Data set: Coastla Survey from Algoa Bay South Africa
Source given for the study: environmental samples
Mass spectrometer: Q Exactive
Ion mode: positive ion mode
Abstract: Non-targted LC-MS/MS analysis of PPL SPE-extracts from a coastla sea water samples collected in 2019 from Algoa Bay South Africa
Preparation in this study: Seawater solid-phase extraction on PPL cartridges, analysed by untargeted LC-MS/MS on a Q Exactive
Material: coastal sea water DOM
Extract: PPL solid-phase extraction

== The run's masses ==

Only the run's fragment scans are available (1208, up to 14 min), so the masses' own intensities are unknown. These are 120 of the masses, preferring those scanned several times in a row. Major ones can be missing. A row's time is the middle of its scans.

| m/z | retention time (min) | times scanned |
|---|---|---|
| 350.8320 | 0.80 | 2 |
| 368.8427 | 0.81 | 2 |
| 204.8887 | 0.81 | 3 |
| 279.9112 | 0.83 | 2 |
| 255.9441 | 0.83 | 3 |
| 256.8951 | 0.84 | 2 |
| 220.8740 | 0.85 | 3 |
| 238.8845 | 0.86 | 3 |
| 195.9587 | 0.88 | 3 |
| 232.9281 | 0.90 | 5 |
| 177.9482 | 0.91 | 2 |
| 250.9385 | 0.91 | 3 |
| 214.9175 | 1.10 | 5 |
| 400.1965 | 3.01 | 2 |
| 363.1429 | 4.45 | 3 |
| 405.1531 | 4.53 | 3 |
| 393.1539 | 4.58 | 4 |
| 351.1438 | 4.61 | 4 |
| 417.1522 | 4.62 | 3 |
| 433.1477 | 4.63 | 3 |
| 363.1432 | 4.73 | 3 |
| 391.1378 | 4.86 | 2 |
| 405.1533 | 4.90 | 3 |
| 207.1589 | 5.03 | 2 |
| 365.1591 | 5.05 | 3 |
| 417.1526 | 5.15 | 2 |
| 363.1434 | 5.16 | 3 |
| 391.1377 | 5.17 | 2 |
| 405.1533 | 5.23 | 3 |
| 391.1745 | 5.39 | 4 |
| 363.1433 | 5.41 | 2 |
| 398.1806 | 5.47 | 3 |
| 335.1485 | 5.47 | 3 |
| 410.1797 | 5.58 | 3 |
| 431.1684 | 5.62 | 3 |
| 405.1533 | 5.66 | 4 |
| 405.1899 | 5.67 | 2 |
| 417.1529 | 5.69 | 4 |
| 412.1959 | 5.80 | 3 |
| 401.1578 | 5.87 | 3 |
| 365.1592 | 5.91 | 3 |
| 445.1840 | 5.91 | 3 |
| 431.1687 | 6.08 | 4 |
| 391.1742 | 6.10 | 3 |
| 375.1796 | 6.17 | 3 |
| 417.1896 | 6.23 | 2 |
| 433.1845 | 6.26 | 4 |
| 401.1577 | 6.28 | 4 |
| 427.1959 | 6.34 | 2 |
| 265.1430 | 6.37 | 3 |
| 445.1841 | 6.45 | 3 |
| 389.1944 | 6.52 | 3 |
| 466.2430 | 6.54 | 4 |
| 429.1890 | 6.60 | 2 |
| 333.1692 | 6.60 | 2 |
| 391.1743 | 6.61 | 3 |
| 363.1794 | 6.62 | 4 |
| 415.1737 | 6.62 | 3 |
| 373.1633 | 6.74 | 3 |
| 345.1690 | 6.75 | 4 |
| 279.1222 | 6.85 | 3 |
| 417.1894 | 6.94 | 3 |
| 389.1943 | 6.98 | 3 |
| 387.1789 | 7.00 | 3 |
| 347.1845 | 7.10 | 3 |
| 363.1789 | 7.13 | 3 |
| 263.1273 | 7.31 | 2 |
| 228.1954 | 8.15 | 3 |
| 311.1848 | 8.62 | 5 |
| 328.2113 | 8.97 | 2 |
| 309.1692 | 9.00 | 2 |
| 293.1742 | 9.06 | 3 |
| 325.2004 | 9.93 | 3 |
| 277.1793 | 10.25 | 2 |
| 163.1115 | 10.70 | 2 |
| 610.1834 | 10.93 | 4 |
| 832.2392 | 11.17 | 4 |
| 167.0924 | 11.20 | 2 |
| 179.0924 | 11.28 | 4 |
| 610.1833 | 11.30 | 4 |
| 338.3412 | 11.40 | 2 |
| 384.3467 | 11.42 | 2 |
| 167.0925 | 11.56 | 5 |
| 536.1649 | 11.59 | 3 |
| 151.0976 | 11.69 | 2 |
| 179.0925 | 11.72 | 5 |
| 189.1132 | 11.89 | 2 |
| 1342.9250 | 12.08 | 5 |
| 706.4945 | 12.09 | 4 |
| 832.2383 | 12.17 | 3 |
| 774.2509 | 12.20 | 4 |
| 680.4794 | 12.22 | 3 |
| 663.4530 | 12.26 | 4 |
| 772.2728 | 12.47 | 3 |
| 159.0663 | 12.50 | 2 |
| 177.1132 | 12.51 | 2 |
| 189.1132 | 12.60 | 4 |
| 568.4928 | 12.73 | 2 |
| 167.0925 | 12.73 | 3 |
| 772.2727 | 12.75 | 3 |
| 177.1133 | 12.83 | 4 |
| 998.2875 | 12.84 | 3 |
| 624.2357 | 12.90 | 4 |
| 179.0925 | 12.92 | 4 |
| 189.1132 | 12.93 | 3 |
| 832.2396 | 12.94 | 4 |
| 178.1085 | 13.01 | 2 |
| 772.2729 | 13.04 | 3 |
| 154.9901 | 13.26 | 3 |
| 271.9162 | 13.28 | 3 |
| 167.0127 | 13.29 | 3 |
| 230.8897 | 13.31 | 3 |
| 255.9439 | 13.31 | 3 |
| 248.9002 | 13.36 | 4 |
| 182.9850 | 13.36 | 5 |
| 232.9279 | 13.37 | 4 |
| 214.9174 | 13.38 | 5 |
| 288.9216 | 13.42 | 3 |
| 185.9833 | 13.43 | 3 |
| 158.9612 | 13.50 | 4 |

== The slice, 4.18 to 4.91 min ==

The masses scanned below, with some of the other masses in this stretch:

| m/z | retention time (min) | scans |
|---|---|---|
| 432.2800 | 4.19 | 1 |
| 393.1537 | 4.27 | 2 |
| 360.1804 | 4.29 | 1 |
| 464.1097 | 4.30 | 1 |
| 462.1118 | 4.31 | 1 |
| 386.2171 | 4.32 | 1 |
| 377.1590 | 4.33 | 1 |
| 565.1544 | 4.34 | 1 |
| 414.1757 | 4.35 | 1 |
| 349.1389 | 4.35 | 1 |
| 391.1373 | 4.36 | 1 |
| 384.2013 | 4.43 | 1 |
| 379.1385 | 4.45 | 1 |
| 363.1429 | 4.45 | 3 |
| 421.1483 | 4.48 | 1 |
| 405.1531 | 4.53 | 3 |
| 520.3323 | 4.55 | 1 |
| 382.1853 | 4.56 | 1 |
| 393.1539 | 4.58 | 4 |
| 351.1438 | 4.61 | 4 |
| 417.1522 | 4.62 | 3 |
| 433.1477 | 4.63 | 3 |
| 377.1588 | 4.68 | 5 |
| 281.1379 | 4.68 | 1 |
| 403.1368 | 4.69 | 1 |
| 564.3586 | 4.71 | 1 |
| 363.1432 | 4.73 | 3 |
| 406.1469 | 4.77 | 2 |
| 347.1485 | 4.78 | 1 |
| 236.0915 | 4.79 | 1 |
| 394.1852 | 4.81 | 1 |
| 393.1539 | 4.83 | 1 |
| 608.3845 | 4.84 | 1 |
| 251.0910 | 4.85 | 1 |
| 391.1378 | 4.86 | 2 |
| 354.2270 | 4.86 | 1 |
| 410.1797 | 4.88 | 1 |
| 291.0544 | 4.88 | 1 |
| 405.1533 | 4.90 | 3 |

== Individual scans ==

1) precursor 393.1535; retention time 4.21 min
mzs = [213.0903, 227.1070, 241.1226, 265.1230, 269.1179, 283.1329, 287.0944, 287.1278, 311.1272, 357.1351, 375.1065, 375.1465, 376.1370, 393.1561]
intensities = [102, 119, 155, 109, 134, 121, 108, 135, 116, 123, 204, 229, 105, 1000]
C20H25O8+; most likely C20H24O8 as [M+H]+. No structure assigned.
Assigned peaks: m/z 393.1561 C20H25O8+ precursor; m/z 375.1465 C20H23O7+ (loss of H2O); m/z 357.1351 C20H21O6+ (loss of 2 H2O); m/z 311.1272 C19H19O4+; m/z 287.1278 C17H19O4+ (loss of C3H6O4); m/z 283.1329 C18H19O3+ (loss of C2H6O5); m/z 269.1179 C17H17O3+ (loss of C3H8O5); m/z 265.1230 C18H17O2+; m/z 241.1226 C16H17O2+ (loss of C4H8O6); m/z 227.1070 C15H15O2+ (loss of C5H10O6)

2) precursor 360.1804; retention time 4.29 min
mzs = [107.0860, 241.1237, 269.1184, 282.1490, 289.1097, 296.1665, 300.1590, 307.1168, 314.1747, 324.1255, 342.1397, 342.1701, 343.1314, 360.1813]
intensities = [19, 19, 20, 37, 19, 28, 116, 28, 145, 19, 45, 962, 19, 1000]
Ion formula C20H26NO5+; adduct and structure open.
Assigned peaks: m/z 360.1813 C20H26NO5+ precursor; m/z 342.1701 C20H24NO4+ (loss of H2O); m/z 314.1747 C19H24NO3+ (loss of CH2O2); m/z 300.1590 C18H22NO3+ (loss of C2H4O2)

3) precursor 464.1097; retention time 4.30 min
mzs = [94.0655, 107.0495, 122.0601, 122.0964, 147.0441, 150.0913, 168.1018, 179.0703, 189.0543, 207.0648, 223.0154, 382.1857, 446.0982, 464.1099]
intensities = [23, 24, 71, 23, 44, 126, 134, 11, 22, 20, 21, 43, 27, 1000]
By mass alone: 122.0964 C8H12N+, 107.0495 C7H7O+, 94.0655 C6H8N+. Formula candidates: C21H23NO9P+ 0.50; C24H22N3O3S2+ 0.18; C26H19NNaO6+ 0.16. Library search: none.

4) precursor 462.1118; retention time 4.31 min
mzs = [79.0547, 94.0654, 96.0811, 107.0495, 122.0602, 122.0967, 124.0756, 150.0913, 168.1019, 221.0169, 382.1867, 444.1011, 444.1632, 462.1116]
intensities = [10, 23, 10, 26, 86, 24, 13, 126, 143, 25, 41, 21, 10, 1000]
C19H29BrNO7+; most likely C19H28BrNO7 as [M+H]+. No structure assigned. Likely class: Macrolides and analogues.
Possible structures for C19H28BrNO7 [M+H]+ (probability): CC1CC(O)(C(C)Br)C(=O)OC2CCN(C)CC=C(COC(=O)C1(C)O)C2=O (in silico) 13%; CC1CC(O)(C(C)O)C(=O)OC2CCN(C)CC=C(COC(=O)C1(C)Br)C2=O (in silico) 4%; other 83%
Assigned peaks: m/z 462.1116 C19H29BrNO7+ precursor; m/z 444.1011 C19H27BrNO6+ (loss of H2O); m/z 382.1867 C19H28NO7+ (loss of HBr); m/z 221.0169 C8H14BrO2+; m/z 168.1019 C9H14NO2+; m/z 150.0913 C9H12NO+; m/z 124.0756 C7H10NO+; m/z 122.0967 C8H12N+; m/z 122.0602 C7H8NO+; m/z 107.0495 C7H7O+; m/z 96.0811 C6H10N+; m/z 94.0654 C6H8N+; m/z 79.0547 C6H7+

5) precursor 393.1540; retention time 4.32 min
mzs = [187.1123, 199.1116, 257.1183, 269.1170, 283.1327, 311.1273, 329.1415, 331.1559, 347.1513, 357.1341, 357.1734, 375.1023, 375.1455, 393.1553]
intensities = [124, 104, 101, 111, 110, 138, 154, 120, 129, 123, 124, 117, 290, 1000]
C20H25O8+; most likely C20H24O8 as [M+H]+. No structure assigned.
Possible structures for C20H24O8 [M+H]+ (probability): CC1=CC(=O)C(O)C2(C)C1CC1OC(=O)CC3C4(CO4)C(O)C4(O)COC13C42 8%; bipinnatolide, C=C1CC(=O)C=C(C)CC2OC(=O)C3(OC23)C2CC(C3(C)CO3)C(O)C1(O)O2 5%; CC1=CC(=O)C(O)C2(C)C1C(O)C1OC(=O)CC3C(C)C4(O)C(=O)OCC31C42 3%; other 84%
Assigned peaks: m/z 393.1553 C20H25O8+ precursor; m/z 375.1455 C20H23O7+ (loss of H2O); m/z 357.1341 C20H21O6+ (loss of 2 H2O); m/z 347.1513 C19H23O6+ (loss of CH2O2); m/z 331.1559 C19H23O5+ (loss of CH2O3); m/z 311.1273 C19H19O4+; m/z 283.1327 C18H19O3+ (loss of C2H6O5); m/z 269.1170 C17H17O3+ (loss of C3H8O5); m/z 257.1183 C16H17O3+ (loss of C4H8O5); m/z 199.1116 C14H15O+ (loss of C6H10O7); m/z 187.1123 C13H15O+

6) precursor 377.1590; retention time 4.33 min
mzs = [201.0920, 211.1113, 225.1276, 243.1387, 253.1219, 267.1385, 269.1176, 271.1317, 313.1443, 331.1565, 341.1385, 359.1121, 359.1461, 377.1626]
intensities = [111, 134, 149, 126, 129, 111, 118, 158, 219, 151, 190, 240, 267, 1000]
C20H25O7+; most likely C20H24O7 as [M+H]+. No structure assigned.
Assigned peaks: m/z 377.1626 C20H25O7+ precursor; m/z 341.1385 C20H21O5+ (loss of 2 H2O); m/z 313.1443 C19H21O4+ (loss of CH2O2 + H2O); m/z 269.1176 C17H17O3+ (loss of C3H8O4); m/z 267.1385 C18H19O2+ (loss of C2H6O5); m/z 253.1219 C17H17O2+ (loss of C3H8O5); m/z 243.1387 C16H19O2+ (loss of C4H6O5); m/z 225.1276 C16H17O+ (loss of C4H8O6); m/z 211.1113 C15H15O+ (loss of C5H10O6); m/z 201.0920 C13H13O2+ (loss of C7H12O5)

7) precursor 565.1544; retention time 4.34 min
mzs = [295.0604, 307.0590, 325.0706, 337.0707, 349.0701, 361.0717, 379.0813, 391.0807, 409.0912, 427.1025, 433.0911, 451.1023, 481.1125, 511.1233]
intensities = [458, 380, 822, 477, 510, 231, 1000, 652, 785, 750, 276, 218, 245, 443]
Neutral formula C26H28O14 ([M+H]+); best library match Isoschaftoside, SMILES O=c1cc(-c2ccc(O)cc2)oc2c(C3OC(CO)C(O)C(O)C3O)c(O)c(C3OCC(O)C(O)C3O)c(O)c12. Could also be Schaftoside (O=c1cc(-c2ccc(O)cc2)oc2c(C3OCC(O)C(O)C3O)c(O)c(C3OC(CO)C(O)C(O)C3O)c(O)c12). Class: Phenylpropanoids and polyketides > Flavonoids.
Assigned peaks: m/z 511.1233 C26H23O11+ (loss of 3 H2O); m/z 481.1125 C25H21O10+; m/z 451.1023 C24H19O9+; m/z 433.0911 C24H17O8+; m/z 427.1025 C22H19O9+ (loss of C4H10O5); m/z 337.0707 C19H13O6+; m/z 325.0706 C18H13O6+; m/z 295.0604 C17H11O5+

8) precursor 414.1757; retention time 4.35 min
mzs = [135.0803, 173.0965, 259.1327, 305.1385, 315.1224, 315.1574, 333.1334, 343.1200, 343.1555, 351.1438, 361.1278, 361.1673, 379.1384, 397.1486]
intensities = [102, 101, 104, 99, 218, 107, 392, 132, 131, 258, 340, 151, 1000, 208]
C19H28NO9+; most likely C19H24O9 as [M+NH4]+. No structure assigned.
Assigned peaks: m/z 397.1486 C19H25O9+ (loss of NH3); m/z 379.1384 C19H23O8+ (loss of H2O + NH3); m/z 361.1278 C19H21O7+ (loss of 2 H2O + NH3); m/z 351.1438 C18H23O7+ (loss of CH5NO2); m/z 343.1200 C19H19O6+; m/z 333.1334 C18H21O6+; m/z 315.1224 C18H19O5+; m/z 305.1385 C17H21O5+ (loss of C2H7NO4); m/z 259.1327 C16H19O3+ (loss of C3H9NO6); m/z 173.0965 C12H13O+; m/z 135.0803 C9H11O+

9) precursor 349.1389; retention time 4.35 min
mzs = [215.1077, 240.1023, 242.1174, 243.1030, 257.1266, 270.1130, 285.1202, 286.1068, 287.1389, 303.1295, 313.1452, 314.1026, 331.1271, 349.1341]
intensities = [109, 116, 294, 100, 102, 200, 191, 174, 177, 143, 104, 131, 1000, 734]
Losses from the precursor: H2O + NH3 to 314.1026. No formula scored well. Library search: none.

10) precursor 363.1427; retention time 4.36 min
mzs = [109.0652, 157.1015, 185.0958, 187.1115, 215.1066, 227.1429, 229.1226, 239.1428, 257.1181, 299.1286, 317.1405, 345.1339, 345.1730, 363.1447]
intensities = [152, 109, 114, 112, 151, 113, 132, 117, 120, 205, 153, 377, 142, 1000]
Ion formula C19H23O7+; adduct and structure open.
Assigned peaks: m/z 363.1447 C19H23O7+ precursor; m/z 345.1339 C19H21O6+ (loss of H2O); m/z 317.1405 C18H21O5+ (loss of CH2O2); m/z 299.1286 C18H19O4+ (loss of CH2O2 + H2O); m/z 257.1181 C16H17O3+ (loss of C3H6O4); m/z 239.1428 C17H19O+ (loss of C2H4O6); m/z 229.1226 C15H17O2+ (loss of C4H6O5); m/z 227.1429 C16H19O+ (loss of C3H4O6); m/z 215.1066 C14H15O2+ (loss of C5H8O5); m/z 187.1115 C13H15O+ (loss of C6H8O6); m/z 185.0958 C13H13O+ (loss of C6H10O6); m/z 157.1015 C12H13+; m/z 109.0652 C7H9O+

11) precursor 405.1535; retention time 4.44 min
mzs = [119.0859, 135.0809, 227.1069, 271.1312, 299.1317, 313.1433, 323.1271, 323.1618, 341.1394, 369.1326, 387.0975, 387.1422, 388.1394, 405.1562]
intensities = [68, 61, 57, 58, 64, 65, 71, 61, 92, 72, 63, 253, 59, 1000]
Tentative composition C21H25O8+.
Assigned peaks: m/z 405.1562 C21H25O8+ precursor; m/z 369.1326 C21H21O6+ (loss of 2 H2O); m/z 341.1394 C20H21O5+ (loss of CH2O2 + H2O); m/z 323.1271 C20H19O4+; m/z 313.1433 C19H21O4+ (loss of C2H4O4); m/z 227.1069 C15H15O2+ (loss of C6H10O6); m/z 135.0809 C9H11O+; m/z 119.0859 C9H11+

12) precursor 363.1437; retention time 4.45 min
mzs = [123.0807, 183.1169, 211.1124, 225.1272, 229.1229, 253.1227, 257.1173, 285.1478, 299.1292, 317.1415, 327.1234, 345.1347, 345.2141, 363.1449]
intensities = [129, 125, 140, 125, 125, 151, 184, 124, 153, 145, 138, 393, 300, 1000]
C19H23O7+; most likely C19H22O7 as [M+H]+. No structure assigned.
Possible structures for C19H22O7 [M+H]+ (probability): Nagilactone C, CC(C)c1oc(=O)cc2c1C(O)C1OC(=O)C3(C)C(O)C4OC4C2(C)C13 17%; other 83%
Assigned peaks: m/z 363.1449 C19H23O7+ precursor; m/z 345.1347 C19H21O6+ (loss of H2O); m/z 327.1234 C19H19O5+ (loss of 2 H2O); m/z 299.1292 C18H19O4+ (loss of CH2O2 + H2O); m/z 257.1173 C16H17O3+ (loss of C3H6O4); m/z 253.1227 C17H17O2+ (loss of C2H6O5); m/z 229.1229 C15H17O2+ (loss of C4H6O5); m/z 225.1272 C16H17O+ (loss of C3H6O6); m/z 211.1124 C15H15O+ (loss of C4H8O6); m/z 183.1169 C14H15+ (loss of C5H8O7); m/z 123.0807 C8H11O+

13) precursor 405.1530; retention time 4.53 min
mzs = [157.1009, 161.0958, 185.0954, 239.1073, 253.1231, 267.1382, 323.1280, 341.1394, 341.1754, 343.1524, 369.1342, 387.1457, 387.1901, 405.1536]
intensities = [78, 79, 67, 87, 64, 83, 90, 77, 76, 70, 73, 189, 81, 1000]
Tentative composition C21H25O8+.
Assigned peaks: m/z 405.1536 C21H25O8+ precursor; m/z 387.1457 C21H23O7+ (loss of H2O); m/z 369.1342 C21H21O6+ (loss of 2 H2O); m/z 341.1394 C20H21O5+ (loss of CH2O2 + H2O); m/z 323.1280 C20H19O4+; m/z 267.1382 C18H19O2+ (loss of C3H6O6); m/z 253.1231 C17H17O2+ (loss of C4H8O6); m/z 239.1073 C16H15O2+ (loss of C5H10O6); m/z 161.0958 C11H13O+; m/z 157.1009 C12H13+

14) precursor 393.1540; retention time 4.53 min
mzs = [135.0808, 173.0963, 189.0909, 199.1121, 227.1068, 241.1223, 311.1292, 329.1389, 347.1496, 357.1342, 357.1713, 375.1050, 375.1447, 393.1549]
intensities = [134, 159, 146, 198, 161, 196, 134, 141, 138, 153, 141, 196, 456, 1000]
C20H25O8+; most likely C20H24O8 as [M+H]+. No structure assigned.
Assigned peaks: m/z 393.1549 C20H25O8+ precursor; m/z 375.1447 C20H23O7+ (loss of H2O); m/z 357.1342 C20H21O6+ (loss of 2 H2O); m/z 347.1496 C19H23O6+ (loss of CH2O2); m/z 329.1389 C19H21O5+ (loss of CH2O2 + H2O); m/z 311.1292 C19H19O4+; m/z 241.1223 C16H17O2+ (loss of C4H8O6); m/z 227.1068 C15H15O2+ (loss of C5H10O6); m/z 199.1121 C14H15O+ (loss of C6H10O7); m/z 189.0909 C12H13O2+; m/z 173.0963 C12H13O+; m/z 135.0808 C9H11O+

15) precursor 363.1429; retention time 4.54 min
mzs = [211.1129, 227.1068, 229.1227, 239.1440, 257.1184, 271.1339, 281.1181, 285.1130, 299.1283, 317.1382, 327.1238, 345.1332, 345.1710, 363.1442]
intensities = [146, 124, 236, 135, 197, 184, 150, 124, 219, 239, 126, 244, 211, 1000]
Ion formula C19H23O7+; adduct and structure open.
Assigned peaks: m/z 363.1442 C19H23O7+ precursor; m/z 345.1332 C19H21O6+ (loss of H2O); m/z 327.1238 C19H19O5+ (loss of 2 H2O); m/z 317.1382 C18H21O5+ (loss of CH2O2); m/z 299.1283 C18H19O4+ (loss of CH2O2 + H2O); m/z 285.1130 C17H17O4+ (loss of C2H6O3); m/z 281.1181 C18H17O3+; m/z 271.1339 C17H19O3+ (loss of C2H4O4); m/z 257.1184 C16H17O3+ (loss of C3H6O4); m/z 239.1440 C17H19O+ (loss of C2H4O6); m/z 229.1227 C15H17O2+ (loss of C4H6O5); m/z 227.1068 C15H15O2+ (loss of C4H8O5); m/z 211.1129 C15H15O+ (loss of C4H8O6)

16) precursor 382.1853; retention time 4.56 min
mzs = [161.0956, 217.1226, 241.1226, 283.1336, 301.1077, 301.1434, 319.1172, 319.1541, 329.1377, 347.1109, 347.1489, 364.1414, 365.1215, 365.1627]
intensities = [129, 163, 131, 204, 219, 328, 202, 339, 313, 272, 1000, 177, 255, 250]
Losses from the precursor: H2O + NH3 to 347.1489. Formula candidates: C19H28NO7+ 0.85. If right, neutral C19H24O7, [M+NH4]+. If C19H28NO7+: fragment formulas: 347.1489 C19H23O6+, 329.1377 C19H21O5+, 319.1541 C18H23O5+, 319.1172 C17H19O6+, 301.1434 C18H21O4+, 301.1077 C17H17O5+, 283.1336 C18H19O3+, 241.1226 C16H17O2+, 217.1226 C14H17O2+, 161.0956 C11H13O+. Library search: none.

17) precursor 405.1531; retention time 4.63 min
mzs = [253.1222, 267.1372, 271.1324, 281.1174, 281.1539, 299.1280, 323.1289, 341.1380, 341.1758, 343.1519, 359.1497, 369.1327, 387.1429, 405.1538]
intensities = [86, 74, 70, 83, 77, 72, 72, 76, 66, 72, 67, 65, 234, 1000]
C21H25O8+; most likely C21H24O8 as [M+H]+. No structure assigned.
Assigned peaks: m/z 405.1538 C21H25O8+ precursor; m/z 369.1327 C21H21O6+ (loss of 2 H2O); m/z 359.1497 C20H23O6+ (loss of CH2O2); m/z 341.1380 C20H21O5+ (loss of CH2O2 + H2O); m/z 323.1289 C20H19O4+; m/z 299.1280 C18H19O4+ (loss of C3H6O4); m/z 281.1539 C19H21O2+ (loss of C2H4O6); m/z 281.1174 C18H17O3+ (loss of C3H8O5); m/z 271.1324 C17H19O3+ (loss of C4H6O5); m/z 253.1222 C17H17O2+ (loss of C4H8O6)

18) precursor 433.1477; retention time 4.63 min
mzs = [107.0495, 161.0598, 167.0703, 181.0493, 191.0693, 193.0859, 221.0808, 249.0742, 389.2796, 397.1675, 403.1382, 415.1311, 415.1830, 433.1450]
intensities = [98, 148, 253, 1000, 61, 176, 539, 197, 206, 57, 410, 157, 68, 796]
Losses from the precursor: CH2O to 403.1382. By mass alone: 107.0495 C7H7O+. No formula scored well. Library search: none.

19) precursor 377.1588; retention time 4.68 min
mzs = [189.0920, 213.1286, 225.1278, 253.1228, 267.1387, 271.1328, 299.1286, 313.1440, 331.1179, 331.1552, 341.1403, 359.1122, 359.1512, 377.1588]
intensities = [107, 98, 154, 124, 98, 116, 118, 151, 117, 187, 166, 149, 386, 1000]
C20H25O7+; most likely C20H24O7 as [M+H]+. No structure assigned.
Possible structures for C20H24O7 [M+H]+ (probability): Ailanthone, C=C1C(O)C2(O)OCC34C(CC5C(C)=CC(=O)C(O)C5(C)C23)OC(=O)CC14 46%; CC1CC23OC(=O)C4C5(O)OC(C)(CC5C)C(=O)C5=CC2C(O)C1(C)OC543 8%; Shinjudilactone, CC1=CC(=O)C(O)C2(C)C1CC1OC(=O)CC3C(C)C4(O)C(=O)OCC13C42 6%; other 40%
Assigned peaks: m/z 377.1588 C20H25O7+ precursor; m/z 359.1512 C20H23O6+ (loss of H2O); m/z 341.1403 C20H21O5+ (loss of 2 H2O); m/z 331.1552 C19H23O5+ (loss of CH2O2); m/z 331.1179 C18H19O6+ (loss of C2H6O); m/z 313.1440 C19H21O4+ (loss of CH2O2 + H2O); m/z 299.1286 C18H19O4+ (loss of C2H6O3); m/z 271.1328 C17H19O3+ (loss of C3H6O4); m/z 267.1387 C18H19O2+ (loss of C2H6O5); m/z 253.1228 C17H17O2+ (loss of C3H8O5); m/z 225.1278 C16H17O+ (loss of C4H8O6); m/z 213.1286 C15H17O+ (loss of C5H8O6); m/z 189.0920 C12H13O2+ (loss of C8H12O5)

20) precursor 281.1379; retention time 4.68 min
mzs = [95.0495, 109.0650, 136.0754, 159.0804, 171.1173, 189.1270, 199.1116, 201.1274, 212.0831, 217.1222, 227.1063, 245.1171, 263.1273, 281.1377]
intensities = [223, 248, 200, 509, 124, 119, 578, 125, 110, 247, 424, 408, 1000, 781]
C15H21O5+; most likely C15H20O5 as [M+H]+. No structure assigned.
Assigned peaks: m/z 281.1377 C15H21O5+ precursor; m/z 263.1273 C15H19O4+ (loss of H2O); m/z 245.1171 C15H17O3+ (loss of 2 H2O); m/z 227.1063 C15H15O2+ (loss of 3 H2O); m/z 217.1222 C14H17O2+ (loss of CH2O2 + H2O); m/z 212.0831 C14H12O2+•; m/z 201.1274 C14H17O+ (loss of CH4O4); m/z 199.1116 C14H15O+; m/z 189.1270 C13H17O+ (loss of C2H4O4); m/z 171.1173 C13H15+ (loss of C2H6O5); m/z 159.0804 C11H11O+ (loss of C4H10O4); m/z 109.0650 C7H9O+ (loss of C8H12O4); m/z 95.0495 C6H7O+ (loss of C9H14O4)

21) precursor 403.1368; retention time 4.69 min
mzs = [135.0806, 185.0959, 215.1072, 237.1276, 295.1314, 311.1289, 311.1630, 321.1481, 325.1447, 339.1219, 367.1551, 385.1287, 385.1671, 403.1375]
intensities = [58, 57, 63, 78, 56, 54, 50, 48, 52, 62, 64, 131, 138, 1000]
Losses from the precursor: H2O to 385.1287, CH2O2 + H2O to 339.1219. By mass alone: 135.0806 C9H11O+. No formula scored well. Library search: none.

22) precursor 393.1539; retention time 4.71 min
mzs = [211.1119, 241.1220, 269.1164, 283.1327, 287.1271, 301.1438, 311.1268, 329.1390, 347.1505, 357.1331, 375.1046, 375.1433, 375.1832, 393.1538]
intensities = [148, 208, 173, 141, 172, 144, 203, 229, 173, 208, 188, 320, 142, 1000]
Ion formula C20H25O8+; adduct and structure open.
Possible structures for C20H24O8 [M+H]+ (probability): CC1C(=O)OC2CC34C5CC(C(C)(C)C)C36CC(=O)OC6OC4(C(=O)O5)C21O 8%; CC1C(=O)OC2C1C13OC4OC(=O)CC45C(C(C)(C)C)CC(OC1=O)C35C2O 4%; other 88%
Assigned peaks: m/z 393.1538 C20H25O8+ precursor; m/z 375.1433 C20H23O7+ (loss of H2O); m/z 357.1331 C20H21O6+ (loss of 2 H2O); m/z 347.1505 C19H23O6+ (loss of CH2O2); m/z 329.1390 C19H21O5+ (loss of CH2O2 + H2O); m/z 301.1438 C18H21O4+ (loss of C2H4O4); m/z 283.1327 C18H19O3+ (loss of C2H6O5); m/z 241.1220 C16H17O2+ (loss of C4H8O6); m/z 211.1119 C15H15O+ (loss of C5H10O7)

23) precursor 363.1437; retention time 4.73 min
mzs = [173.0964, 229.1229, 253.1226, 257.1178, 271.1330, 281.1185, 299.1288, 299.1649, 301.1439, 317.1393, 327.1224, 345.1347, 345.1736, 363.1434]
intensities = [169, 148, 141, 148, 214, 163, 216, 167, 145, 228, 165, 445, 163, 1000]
Ion formula C19H23O7+; adduct and structure open.
Assigned peaks: m/z 363.1434 C19H23O7+ precursor; m/z 345.1347 C19H21O6+ (loss of H2O); m/z 327.1224 C19H19O5+ (loss of 2 H2O); m/z 317.1393 C18H21O5+ (loss of CH2O2); m/z 301.1439 C18H21O4+ (loss of CH2O3); m/z 299.1288 C18H19O4+ (loss of CH2O2 + H2O); m/z 281.1185 C18H17O3+; m/z 271.1330 C17H19O3+ (loss of C2H4O4); m/z 257.1178 C16H17O3+ (loss of C3H6O4); m/z 253.1226 C17H17O2+ (loss of C2H6O5); m/z 229.1229 C15H17O2+ (loss of C4H6O5); m/z 173.0964 C12H13O+ (loss of C7H10O6)

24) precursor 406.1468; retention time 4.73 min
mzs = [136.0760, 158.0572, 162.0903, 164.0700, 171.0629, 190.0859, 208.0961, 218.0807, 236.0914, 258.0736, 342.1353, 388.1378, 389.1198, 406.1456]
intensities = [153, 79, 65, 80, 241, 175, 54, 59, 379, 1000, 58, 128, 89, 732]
Losses from the precursor: H2O to 388.1378. By mass alone: 136.0760 C8H10NO+. Often a marker: 136.0760 (tyrosine immonium); isomers are possible. No formula scored well. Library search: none.

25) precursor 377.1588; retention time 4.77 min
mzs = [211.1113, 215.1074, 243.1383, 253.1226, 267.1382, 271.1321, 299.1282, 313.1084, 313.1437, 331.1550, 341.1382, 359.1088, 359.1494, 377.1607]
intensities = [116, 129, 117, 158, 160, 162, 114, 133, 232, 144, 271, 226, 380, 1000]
Ion formula C20H25O7+; adduct and structure open.
Assigned peaks: m/z 377.1607 C20H25O7+ precursor; m/z 359.1494 C20H23O6+ (loss of H2O); m/z 341.1382 C20H21O5+ (loss of 2 H2O); m/z 331.1550 C19H23O5+ (loss of CH2O2); m/z 313.1437 C19H21O4+ (loss of CH2O2 + H2O); m/z 313.1084 C18H17O5+; m/z 299.1282 C18H19O4+ (loss of C2H6O3); m/z 267.1382 C18H19O2+ (loss of C2H6O5); m/z 253.1226 C17H17O2+ (loss of C3H8O5); m/z 243.1383 C16H19O2+ (loss of C4H6O5); m/z 215.1074 C14H15O2+ (loss of C6H10O5); m/z 211.1113 C15H15O+ (loss of C5H10O6)

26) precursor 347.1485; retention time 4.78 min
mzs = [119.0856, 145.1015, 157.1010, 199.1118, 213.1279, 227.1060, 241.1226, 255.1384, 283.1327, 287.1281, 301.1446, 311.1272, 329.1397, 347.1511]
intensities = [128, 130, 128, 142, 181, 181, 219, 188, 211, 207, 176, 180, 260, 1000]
Ion formula C19H23O6+; adduct and structure open.
Assigned peaks: m/z 347.1511 C19H23O6+ precursor; m/z 329.1397 C19H21O5+ (loss of H2O); m/z 311.1272 C19H19O4+ (loss of 2 H2O); m/z 301.1446 C18H21O4+ (loss of CH2O2); m/z 287.1281 C17H19O4+ (loss of C2H4O2); m/z 283.1327 C18H19O3+ (loss of CH2O2 + H2O); m/z 255.1384 C17H19O2+ (loss of C2H4O4); m/z 241.1226 C16H17O2+ (loss of C3H6O4); m/z 213.1279 C15H17O+ (loss of C4H6O5); m/z 199.1118 C14H15O+ (loss of C5H8O5); m/z 157.1010 C12H13+ (loss of C7H10O6); m/z 145.1015 C11H13+; m/z 119.0856 C9H11+

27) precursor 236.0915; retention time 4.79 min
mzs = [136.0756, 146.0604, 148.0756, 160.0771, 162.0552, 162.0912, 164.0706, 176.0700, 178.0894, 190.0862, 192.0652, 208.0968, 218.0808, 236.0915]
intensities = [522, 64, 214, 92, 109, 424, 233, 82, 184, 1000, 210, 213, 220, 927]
Ion formula C12H14NO4+; adduct and structure open.
Assigned peaks: m/z 236.0915 C12H14NO4+ precursor; m/z 218.0808 C12H12NO3+ (loss of H2O); m/z 208.0968 C11H14NO3+ (loss of CO); m/z 192.0652 C10H10NO3+ (loss of C2H4O); m/z 190.0862 C11H12NO2+ (loss of CH2O2); m/z 164.0706 C9H10NO2+ (loss of C3H4O2); m/z 162.0912 C10H12NO+ (loss of C2H2O3); m/z 162.0552 C9H8NO2+ (loss of C3H6O2); m/z 160.0771 C10H10NO+ (loss of C2H4O3); m/z 148.0756 C9H10NO+ (loss of C3H4O3); m/z 146.0604 C9H8NO+ (loss of C3H6O3); m/z 136.0756 C8H10NO+ (loss of C4H4O3)

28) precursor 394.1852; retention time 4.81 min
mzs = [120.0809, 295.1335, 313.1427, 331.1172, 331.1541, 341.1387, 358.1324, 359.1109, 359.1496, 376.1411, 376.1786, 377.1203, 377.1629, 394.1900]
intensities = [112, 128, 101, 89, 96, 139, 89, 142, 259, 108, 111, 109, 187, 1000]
Losses from the precursor: H2O + NH3 to 359.1496. By mass alone: 120.0809 C8H10N+. Often a marker: 120.0809 (phenylalanine immonium); isomers are possible. No formula scored well. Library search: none.

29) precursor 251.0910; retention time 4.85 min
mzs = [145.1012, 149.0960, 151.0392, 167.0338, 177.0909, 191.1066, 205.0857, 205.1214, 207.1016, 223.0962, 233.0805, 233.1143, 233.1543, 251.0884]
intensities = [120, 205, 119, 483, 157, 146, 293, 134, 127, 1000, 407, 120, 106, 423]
Ion formula C13H15O5+; adduct and structure open.
Assigned peaks: m/z 233.0805 C13H13O4+ (loss of H2O); m/z 223.0962 C12H15O4+ (loss of CO); m/z 207.1016 C12H15O3+ (loss of CO2); m/z 205.0857 C12H13O3+ (loss of CH2O2); m/z 177.0909 C11H13O2+ (loss of C2H2O3); m/z 167.0338 C8H7O4+ (loss of C5H8O); m/z 151.0392 C8H7O3+ (loss of C5H8O2); m/z 149.0960 C10H13O+ (loss of C3H2O4); m/z 145.1012 C11H13+ (loss of C2H2O5)

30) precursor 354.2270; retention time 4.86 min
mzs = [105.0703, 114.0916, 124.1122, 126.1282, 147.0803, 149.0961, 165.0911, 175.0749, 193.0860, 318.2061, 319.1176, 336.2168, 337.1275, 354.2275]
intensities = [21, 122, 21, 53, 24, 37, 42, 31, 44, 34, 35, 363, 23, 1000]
C19H32NO5+; most likely C19H31NO5 as [M+H]+. No structure assigned.
Assigned peaks: m/z 354.2275 C19H32NO5+ precursor; m/z 336.2168 C19H30NO4+ (loss of H2O); m/z 318.2061 C19H28NO3+ (loss of 2 H2O); m/z 193.0860 C11H13O3+ (loss of C8H19NO2); m/z 175.0749 C11H11O2+; m/z 165.0911 C10H13O2+ (loss of C9H19NO3); m/z 149.0961 C10H13O+; m/z 147.0803 C10H11O+; m/z 126.1282 C8H16N+; m/z 124.1122 C8H14N+; m/z 114.0916 C6H12NO+; m/z 105.0703 C8H9+

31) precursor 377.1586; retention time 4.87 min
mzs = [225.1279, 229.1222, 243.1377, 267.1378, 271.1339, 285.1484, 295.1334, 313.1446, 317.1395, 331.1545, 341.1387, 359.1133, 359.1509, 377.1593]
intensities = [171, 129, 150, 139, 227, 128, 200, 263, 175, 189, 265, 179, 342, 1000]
Ion formula C20H25O7+; adduct and structure open.
Assigned peaks: m/z 377.1593 C20H25O7+ precursor; m/z 359.1509 C20H23O6+ (loss of H2O); m/z 341.1387 C20H21O5+ (loss of 2 H2O); m/z 331.1545 C19H23O5+ (loss of CH2O2); m/z 317.1395 C18H21O5+ (loss of C2H4O2); m/z 313.1446 C19H21O4+ (loss of CH2O2 + H2O); m/z 295.1334 C19H19O3+; m/z 285.1484 C18H21O3+ (loss of C2H4O4); m/z 271.1339 C17H19O3+ (loss of C3H6O4); m/z 267.1378 C18H19O2+ (loss of C2H6O5); m/z 243.1377 C16H19O2+ (loss of C4H6O5); m/z 229.1222 C15H17O2+ (loss of C5H8O5); m/z 225.1279 C16H17O+ (loss of C4H8O6)

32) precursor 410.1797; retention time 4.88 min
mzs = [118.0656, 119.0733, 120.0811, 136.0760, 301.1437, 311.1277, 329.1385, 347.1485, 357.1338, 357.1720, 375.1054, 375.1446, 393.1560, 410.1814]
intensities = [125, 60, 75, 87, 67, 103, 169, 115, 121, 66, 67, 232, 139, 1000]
Ion formula C20H28NO8+; adduct and structure open.
Assigned peaks: m/z 410.1814 C20H28NO8+ precursor; m/z 393.1560 C20H25O8+ (loss of NH3); m/z 375.1446 C20H23O7+ (loss of H2O + NH3); m/z 357.1338 C20H21O6+ (loss of 2 H2O + NH3); m/z 347.1485 C19H23O6+ (loss of CH5NO2); m/z 329.1385 C19H21O5+; m/z 311.1277 C19H19O4+; m/z 301.1437 C18H21O4+ (loss of C2H7NO4)

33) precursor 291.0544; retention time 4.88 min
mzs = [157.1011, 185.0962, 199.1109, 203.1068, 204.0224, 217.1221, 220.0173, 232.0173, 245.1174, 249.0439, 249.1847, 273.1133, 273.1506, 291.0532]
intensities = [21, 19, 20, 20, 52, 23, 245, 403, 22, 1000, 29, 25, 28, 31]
Tentative composition C12H11N4O3S+.
Assigned peaks: m/z 291.0532 C12H11N4O3S+ precursor; m/z 249.0439 C10H9N4O2S+ (loss of C2H2O); m/z 232.0173 C10H6N3O2S+ (loss of C2H5NO); m/z 220.0173 C9H6N3O2S+ (loss of C3H5NO); m/z 204.0224 C9H6N3OS+ (loss of C3H5NO2)

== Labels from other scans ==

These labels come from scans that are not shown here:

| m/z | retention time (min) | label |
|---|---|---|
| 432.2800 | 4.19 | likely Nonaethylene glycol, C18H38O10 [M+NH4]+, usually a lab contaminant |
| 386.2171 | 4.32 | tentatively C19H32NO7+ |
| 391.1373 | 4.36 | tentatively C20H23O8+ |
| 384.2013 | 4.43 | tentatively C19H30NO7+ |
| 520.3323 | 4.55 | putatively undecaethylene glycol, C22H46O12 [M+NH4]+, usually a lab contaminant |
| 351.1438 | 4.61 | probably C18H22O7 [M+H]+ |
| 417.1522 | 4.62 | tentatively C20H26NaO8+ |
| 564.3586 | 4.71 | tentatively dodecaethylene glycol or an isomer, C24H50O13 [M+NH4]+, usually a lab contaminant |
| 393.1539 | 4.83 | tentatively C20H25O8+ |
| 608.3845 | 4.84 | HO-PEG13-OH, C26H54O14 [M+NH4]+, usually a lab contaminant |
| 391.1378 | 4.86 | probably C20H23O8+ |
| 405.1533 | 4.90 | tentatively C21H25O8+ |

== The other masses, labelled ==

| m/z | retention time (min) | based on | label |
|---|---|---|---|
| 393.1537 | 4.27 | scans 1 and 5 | probably C20H24O8 [M+H]+ |
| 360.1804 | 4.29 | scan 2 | C20H26NO5+ |
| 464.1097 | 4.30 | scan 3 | unassigned |
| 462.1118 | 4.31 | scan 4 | probably C19H28BrNO7 [M+H]+ |
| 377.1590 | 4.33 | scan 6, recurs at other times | probably C20H24O7 [M+H]+ (perhaps background, or a peak's tail) |
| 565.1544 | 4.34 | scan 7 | putatively Isoschaftoside or an isomer, C26H28O14 [M+H]+ |
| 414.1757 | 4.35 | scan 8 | probably C19H24O9 [M+NH4]+ |
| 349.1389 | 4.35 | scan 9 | unassigned |
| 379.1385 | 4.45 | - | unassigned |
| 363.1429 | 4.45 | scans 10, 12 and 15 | probably C19H22O7 [M+H]+ |
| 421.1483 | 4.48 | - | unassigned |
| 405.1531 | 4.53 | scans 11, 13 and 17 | probably C21H24O8 [M+H]+ |
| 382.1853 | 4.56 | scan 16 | unassigned |
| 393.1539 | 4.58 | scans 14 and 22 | probably C20H24O8 [M+H]+ |
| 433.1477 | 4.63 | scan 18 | unassigned |
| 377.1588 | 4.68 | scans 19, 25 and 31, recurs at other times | probably C20H24O7 [M+H]+ (perhaps background, or a peak's tail) |
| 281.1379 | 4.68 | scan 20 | probably C15H20O5 [M+H]+ |
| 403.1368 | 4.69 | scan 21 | unassigned |
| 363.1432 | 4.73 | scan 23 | C19H23O7+ |
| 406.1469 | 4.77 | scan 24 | unassigned |
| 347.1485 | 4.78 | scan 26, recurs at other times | C19H23O6+ (perhaps background, or a peak's tail) |
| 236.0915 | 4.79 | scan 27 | C12H14NO4+ |
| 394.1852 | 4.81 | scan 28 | unassigned |
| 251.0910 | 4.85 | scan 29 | C13H15O5+ |
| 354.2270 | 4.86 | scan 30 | probably C19H31NO5 [M+H]+ |
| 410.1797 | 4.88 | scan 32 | C20H28NO8+ |
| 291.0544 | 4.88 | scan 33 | tentatively C12H11N4O3S+ |